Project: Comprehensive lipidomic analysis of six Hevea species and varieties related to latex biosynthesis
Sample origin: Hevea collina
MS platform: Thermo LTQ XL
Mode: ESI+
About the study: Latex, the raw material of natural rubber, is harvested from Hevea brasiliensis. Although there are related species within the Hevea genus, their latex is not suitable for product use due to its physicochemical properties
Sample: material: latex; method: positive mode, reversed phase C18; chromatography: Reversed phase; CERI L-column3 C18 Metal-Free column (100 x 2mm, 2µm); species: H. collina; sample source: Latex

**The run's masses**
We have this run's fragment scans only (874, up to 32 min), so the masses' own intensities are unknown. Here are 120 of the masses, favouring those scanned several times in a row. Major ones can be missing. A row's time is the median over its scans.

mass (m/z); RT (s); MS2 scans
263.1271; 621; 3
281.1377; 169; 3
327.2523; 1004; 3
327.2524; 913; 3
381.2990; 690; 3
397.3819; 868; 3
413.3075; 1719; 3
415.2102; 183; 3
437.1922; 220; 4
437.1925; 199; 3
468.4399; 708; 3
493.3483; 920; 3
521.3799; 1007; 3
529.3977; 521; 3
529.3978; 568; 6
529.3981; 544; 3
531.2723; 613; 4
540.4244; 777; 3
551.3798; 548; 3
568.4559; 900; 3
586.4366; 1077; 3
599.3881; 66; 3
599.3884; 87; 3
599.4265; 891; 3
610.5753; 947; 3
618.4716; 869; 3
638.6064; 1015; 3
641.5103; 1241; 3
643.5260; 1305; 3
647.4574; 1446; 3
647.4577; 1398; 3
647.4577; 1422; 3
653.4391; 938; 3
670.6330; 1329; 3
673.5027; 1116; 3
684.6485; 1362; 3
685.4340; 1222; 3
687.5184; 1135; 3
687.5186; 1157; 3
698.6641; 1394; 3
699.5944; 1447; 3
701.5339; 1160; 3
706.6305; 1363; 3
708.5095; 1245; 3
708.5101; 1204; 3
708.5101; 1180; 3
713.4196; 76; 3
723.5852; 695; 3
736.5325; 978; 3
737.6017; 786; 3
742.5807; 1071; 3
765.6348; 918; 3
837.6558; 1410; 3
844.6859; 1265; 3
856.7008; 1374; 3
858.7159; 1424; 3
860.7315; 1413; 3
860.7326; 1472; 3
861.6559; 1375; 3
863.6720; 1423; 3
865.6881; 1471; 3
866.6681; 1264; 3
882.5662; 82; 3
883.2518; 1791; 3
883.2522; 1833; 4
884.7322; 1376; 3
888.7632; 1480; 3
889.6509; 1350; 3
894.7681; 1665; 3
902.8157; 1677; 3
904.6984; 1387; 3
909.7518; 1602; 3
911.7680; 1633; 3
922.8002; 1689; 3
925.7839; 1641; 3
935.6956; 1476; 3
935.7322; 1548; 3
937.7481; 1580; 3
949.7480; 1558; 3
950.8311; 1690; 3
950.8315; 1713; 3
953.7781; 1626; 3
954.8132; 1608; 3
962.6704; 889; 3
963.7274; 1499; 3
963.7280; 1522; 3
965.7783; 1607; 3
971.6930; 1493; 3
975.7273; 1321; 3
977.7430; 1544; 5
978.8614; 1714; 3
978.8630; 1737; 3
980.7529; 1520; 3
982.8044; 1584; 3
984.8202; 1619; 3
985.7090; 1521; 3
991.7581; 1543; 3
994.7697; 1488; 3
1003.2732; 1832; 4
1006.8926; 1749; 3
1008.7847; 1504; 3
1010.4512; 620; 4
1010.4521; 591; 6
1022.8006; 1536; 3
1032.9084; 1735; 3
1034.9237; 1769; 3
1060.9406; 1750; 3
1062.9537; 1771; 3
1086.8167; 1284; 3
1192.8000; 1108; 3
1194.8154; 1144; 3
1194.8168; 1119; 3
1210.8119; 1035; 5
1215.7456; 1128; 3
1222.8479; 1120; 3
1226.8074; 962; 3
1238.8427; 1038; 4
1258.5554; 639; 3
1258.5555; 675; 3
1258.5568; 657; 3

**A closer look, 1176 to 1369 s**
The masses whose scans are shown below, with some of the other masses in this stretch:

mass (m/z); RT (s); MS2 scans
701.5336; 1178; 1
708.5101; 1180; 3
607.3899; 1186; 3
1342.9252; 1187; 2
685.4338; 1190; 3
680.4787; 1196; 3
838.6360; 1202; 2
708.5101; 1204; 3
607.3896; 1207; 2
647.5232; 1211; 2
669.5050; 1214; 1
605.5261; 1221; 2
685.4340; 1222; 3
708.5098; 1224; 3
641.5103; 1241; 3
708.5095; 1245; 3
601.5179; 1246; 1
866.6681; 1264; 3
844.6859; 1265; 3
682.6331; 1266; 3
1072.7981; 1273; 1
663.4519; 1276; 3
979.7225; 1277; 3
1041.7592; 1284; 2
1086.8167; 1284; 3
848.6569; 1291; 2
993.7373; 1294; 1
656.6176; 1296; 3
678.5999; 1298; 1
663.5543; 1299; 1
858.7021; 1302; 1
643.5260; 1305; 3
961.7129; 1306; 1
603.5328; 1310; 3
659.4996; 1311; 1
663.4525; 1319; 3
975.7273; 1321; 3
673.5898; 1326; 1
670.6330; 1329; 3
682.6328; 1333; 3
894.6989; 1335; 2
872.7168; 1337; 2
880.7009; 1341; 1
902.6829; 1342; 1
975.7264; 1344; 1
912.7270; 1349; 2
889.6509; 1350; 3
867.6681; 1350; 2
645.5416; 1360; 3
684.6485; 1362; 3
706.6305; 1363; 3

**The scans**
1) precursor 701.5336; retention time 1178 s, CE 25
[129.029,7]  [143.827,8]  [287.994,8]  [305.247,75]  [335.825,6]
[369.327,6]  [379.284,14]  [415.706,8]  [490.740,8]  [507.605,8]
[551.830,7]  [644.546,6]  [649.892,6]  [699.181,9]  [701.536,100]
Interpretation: Tentative composition C43H73O7+. (p = 0.79).
Peaks:
  305.247 C20H33O2+
  701.536 precursor

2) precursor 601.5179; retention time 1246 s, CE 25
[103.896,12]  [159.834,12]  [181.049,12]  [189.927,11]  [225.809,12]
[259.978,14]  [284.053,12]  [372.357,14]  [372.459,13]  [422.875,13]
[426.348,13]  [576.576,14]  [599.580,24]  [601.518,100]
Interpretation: Reads as inorganic or metal-containing ion. (p = 0.65)

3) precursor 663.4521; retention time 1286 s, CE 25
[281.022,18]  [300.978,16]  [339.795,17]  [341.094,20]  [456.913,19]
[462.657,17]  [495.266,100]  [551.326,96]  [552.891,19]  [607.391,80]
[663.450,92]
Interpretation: The ion is C42H64O4P+. A better scan would help confirm this.

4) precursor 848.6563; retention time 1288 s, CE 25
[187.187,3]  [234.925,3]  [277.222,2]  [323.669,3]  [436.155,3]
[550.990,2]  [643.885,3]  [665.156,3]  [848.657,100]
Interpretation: Tentative composition C48H91NNaO9+. Another ion of the same compound would help confirm this.

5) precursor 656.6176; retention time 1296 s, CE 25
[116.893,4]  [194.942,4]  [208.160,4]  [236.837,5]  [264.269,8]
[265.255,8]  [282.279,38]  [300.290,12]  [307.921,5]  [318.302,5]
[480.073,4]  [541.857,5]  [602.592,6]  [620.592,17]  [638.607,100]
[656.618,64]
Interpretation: Tentative composition C40H82NO5+. A better scan would help confirm this. (p = 0.85).
Peaks:
  638.607 C40H80NO4+ (H2O lost)
  656.618 precursor

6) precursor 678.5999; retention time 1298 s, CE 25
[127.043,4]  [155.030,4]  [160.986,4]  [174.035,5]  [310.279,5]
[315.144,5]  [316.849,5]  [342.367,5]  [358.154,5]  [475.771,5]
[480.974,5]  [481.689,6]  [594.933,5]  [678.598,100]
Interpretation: Tentative composition C40H81NNaO5+. Another ion of the same compound would help confirm this.

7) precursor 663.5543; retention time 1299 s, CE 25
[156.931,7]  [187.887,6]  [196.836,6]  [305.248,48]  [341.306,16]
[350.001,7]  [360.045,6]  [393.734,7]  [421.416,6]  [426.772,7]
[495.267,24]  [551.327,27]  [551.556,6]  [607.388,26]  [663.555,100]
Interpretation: Tentative composition C41H75O6+.

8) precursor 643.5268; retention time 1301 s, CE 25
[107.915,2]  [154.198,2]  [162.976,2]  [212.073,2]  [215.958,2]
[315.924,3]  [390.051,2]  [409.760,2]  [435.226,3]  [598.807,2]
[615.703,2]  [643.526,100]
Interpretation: Reads as inorganic or metal-containing ion. (p = 0.65)

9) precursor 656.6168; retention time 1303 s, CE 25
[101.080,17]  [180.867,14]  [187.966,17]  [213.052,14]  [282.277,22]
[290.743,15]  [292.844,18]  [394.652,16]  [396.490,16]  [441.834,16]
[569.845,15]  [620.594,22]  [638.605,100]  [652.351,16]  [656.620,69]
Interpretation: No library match. Formula candidates: C40H82NO5+, score 0.87. The first would be C40H81NO5 as [M+H]+. If C40H82NO5+: assigned ions: 638.605 C40H80NO4+, 620.594 C40H78NO3+, 282.277 C18H36NO+. Losses from the precursor: H2O to 638.605, 2 H2O to 620.594.

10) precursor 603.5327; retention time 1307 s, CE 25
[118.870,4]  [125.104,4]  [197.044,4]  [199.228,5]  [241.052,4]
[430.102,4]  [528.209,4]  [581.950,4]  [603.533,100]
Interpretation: Tentative composition C39H71O4+. A better scan would help confirm this.

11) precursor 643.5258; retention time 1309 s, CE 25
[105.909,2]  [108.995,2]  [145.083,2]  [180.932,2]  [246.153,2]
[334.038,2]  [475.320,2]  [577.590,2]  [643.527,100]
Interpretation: Tentative composition C39H72NaO5+. A better scan would help confirm this.

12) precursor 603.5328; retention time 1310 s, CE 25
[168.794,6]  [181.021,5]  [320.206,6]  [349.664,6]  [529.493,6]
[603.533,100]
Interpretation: Tentative composition C39H71O4+. A better scan would help confirm this.

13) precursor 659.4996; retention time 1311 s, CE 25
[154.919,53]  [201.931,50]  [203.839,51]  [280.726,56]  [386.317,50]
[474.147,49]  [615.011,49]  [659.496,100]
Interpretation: The ion is C39H72KO5+. Another ion of the same compound would help confirm this. Some main peaks are unassigned, so the spectrum may be mixed.

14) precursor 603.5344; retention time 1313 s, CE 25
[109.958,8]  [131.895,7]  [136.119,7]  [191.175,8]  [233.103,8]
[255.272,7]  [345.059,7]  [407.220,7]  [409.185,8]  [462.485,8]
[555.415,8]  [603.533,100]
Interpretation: Tentative composition C39H71O4+. A better scan would help confirm this.

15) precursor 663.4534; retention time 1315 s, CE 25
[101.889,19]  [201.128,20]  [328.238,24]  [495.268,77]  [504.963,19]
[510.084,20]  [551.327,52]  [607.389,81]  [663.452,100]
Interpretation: The ion is C42H64O4P+. A better scan would help confirm this.

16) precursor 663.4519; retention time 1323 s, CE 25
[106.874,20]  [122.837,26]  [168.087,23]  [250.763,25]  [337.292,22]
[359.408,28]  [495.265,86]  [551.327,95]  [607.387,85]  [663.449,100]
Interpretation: The ion is C42H64O4P+. A better scan would help confirm this.

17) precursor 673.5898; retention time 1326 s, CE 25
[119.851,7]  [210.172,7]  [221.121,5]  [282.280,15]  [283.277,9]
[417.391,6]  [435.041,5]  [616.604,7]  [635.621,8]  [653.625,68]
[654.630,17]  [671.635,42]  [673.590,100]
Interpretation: Reads as inorganic or metal-containing ion. (p = 0.65)

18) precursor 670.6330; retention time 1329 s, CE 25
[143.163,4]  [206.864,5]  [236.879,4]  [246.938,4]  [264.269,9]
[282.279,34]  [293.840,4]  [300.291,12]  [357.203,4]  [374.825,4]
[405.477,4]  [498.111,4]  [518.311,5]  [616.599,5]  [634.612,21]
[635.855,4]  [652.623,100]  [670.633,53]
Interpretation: Likely formula C41H83NO5 ([M+H]+, ion C41H84NO5+). (p = 0.94).
Peaks:
  616.599 C41H78NO2+ (3 H2O lost)
  634.612 C41H80NO3+ (2 H2O lost)
  652.623 C41H82NO4+ (H2O lost)
  670.633 precursor

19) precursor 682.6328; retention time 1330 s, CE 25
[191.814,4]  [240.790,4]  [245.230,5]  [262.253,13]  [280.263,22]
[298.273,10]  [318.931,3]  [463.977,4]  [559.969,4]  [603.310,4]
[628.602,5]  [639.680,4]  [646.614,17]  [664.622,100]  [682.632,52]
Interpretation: Likely formula C42H83NO5 ([M+H]+, ion C42H84NO5+). (p = 0.94).
Peaks:
  280.263 C18H34NO+
  298.273 C18H36NO2+
  664.622 C42H82NO4+ (H2O lost)
  682.632 precursor

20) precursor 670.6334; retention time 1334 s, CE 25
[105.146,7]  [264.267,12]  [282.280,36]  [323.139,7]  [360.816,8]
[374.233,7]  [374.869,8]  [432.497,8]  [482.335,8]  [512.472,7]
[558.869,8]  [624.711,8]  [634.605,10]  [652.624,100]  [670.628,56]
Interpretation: The ion is C41H84NO5+. A better scan would help confirm this.

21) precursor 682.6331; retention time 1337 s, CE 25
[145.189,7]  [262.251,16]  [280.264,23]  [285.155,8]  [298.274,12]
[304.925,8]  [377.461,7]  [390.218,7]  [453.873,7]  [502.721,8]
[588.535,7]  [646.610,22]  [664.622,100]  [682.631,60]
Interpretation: Likely formula C42H83NO5 ([M+H]+, ion C42H84NO5+). (p = 0.93). Class: Sphingolipids. A better scan would help confirm this.
Peaks:
  262.251 C18H32N+
  646.610 C42H80NO3+ (2 H2O lost)
  664.622 C42H82NO4+ (H2O lost)
  682.631 precursor

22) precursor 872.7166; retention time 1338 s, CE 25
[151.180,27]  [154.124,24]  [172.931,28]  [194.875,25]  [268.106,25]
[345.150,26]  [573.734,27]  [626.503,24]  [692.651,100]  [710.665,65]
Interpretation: Likely formula C50H97NO10 ([M+H]+, ion C50H98NO10+).

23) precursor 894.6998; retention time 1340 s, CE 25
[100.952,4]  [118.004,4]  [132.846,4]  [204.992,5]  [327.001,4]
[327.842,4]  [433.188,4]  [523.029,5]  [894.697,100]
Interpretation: Elutes with scan 22, and together they fit one molecule, C50H97NO10, as [M+H]+ there and [M+Na]+ here. So this ion is probably C50H97NNaO10+.

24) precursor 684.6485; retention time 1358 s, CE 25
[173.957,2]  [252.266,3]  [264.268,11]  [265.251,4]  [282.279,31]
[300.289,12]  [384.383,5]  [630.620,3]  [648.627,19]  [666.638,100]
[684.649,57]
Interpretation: Tentatively the lipid Cer 42:0;O4 (C42H85NO5, [M+H]+). (p = 0.56).
Peaks:
  264.268 C18H34N+
  265.251 C18H33O+
  648.627 C42H82NO3+ (2 H2O lost)
  666.638 C42H84NO4+ (H2O lost)
  684.649 precursor

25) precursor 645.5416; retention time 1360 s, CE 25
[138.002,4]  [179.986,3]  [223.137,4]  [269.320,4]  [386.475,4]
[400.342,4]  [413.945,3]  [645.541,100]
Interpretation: Tentative composition C39H74NaO5+. Another ion of the same compound would help confirm this.

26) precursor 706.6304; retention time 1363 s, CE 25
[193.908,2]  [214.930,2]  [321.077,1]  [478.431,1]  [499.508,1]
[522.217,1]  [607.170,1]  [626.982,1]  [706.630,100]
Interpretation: Elutes with scan 24, and the two masses fit one molecule, C42H85NO5, as [M+H]+ there and [M+Na]+ here. That would make the ion C42H85NNaO5+.

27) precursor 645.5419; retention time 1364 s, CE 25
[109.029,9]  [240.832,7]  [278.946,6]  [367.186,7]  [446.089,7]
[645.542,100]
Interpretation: Tentative composition C39H74NaO5+. Another ion of the same compound would help confirm this.

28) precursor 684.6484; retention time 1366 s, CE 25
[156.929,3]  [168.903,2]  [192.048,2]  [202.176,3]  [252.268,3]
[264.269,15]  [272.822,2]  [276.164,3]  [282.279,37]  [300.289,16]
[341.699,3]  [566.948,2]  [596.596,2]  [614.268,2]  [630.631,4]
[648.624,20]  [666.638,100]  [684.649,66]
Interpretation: The ion is C42H86NO5+.

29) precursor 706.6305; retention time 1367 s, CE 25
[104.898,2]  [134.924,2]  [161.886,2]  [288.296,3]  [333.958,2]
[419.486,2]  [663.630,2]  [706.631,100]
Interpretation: Comes out with scan 24, and the two masses fit one molecule, C42H85NO5, as [M+H]+ there and [M+Na]+ here. The ion is then C42H85NNaO5+.

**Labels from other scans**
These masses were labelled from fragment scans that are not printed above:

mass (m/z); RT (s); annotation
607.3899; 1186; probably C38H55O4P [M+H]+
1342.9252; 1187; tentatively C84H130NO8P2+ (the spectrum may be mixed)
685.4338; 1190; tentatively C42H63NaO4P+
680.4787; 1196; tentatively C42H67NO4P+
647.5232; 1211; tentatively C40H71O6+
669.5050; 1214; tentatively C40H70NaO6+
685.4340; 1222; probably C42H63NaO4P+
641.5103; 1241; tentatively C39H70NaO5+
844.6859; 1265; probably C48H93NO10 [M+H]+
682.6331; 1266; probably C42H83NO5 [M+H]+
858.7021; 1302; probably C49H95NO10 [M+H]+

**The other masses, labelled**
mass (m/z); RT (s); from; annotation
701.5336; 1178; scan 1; tentatively C43H73O7+
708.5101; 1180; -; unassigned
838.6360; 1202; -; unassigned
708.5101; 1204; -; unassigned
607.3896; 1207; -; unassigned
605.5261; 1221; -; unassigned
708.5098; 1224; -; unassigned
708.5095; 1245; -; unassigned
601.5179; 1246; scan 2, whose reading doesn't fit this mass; unassigned
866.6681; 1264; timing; probably [M+Na]+ of the molecule that gives 844.6859 (C48H93NO10)
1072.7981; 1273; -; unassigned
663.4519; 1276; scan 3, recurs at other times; probably C42H64O4P+ (perhaps background, or a peak's tail)
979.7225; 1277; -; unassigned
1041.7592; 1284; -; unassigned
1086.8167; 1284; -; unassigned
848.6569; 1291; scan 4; tentatively C48H91NNaO9+
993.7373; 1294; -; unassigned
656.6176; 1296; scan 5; tentatively C40H82NO5+
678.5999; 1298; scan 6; tentatively C40H81NNaO5+
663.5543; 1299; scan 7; tentatively C41H75O6+
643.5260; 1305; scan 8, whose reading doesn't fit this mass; unassigned
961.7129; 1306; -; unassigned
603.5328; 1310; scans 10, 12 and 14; tentatively C39H71O4+
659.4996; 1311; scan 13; probably C39H72KO5+ (the spectrum may be mixed)
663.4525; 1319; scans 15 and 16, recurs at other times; probably C42H64O4P+ (perhaps background, or a peak's tail)
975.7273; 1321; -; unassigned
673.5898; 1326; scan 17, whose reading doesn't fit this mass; unassigned
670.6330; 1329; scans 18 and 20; probably C41H83NO5 [M+H]+
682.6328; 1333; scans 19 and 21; probably C42H83NO5 [M+H]+
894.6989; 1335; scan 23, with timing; probably [M+Na]+ of the molecule that gives 872.7168 (C50H97NO10)
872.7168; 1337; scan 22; probably C50H97NO10 [M+H]+
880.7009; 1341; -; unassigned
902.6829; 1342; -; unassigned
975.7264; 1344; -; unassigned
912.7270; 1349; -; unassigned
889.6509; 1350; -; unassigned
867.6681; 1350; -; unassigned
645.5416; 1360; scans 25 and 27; tentatively C39H74NaO5+
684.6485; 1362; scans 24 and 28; tentatively Cer 42:0;O4, C42H85NO5 [M+H]+
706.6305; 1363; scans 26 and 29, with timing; probably [M+Na]+ of the molecule that gives 684.6485 (tentatively Cer 42:0;O4)

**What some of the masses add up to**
- At 1265 s, 2 masses probably come from one molecule, C48H93NO10: 844.6859 [M+H]+ and 866.6681 [M+Na]+.
- At 1337 s, 2 masses probably come from one molecule, C50H97NO10: 872.7168 [M+H]+ and 894.6989 [M+Na]+.
- At 1362 s, 2 masses probably come from one molecule, tentatively Cer 42:0;O4 (C42H85NO5): 684.6485 [M+H]+ and 706.6305 [M+Na]+.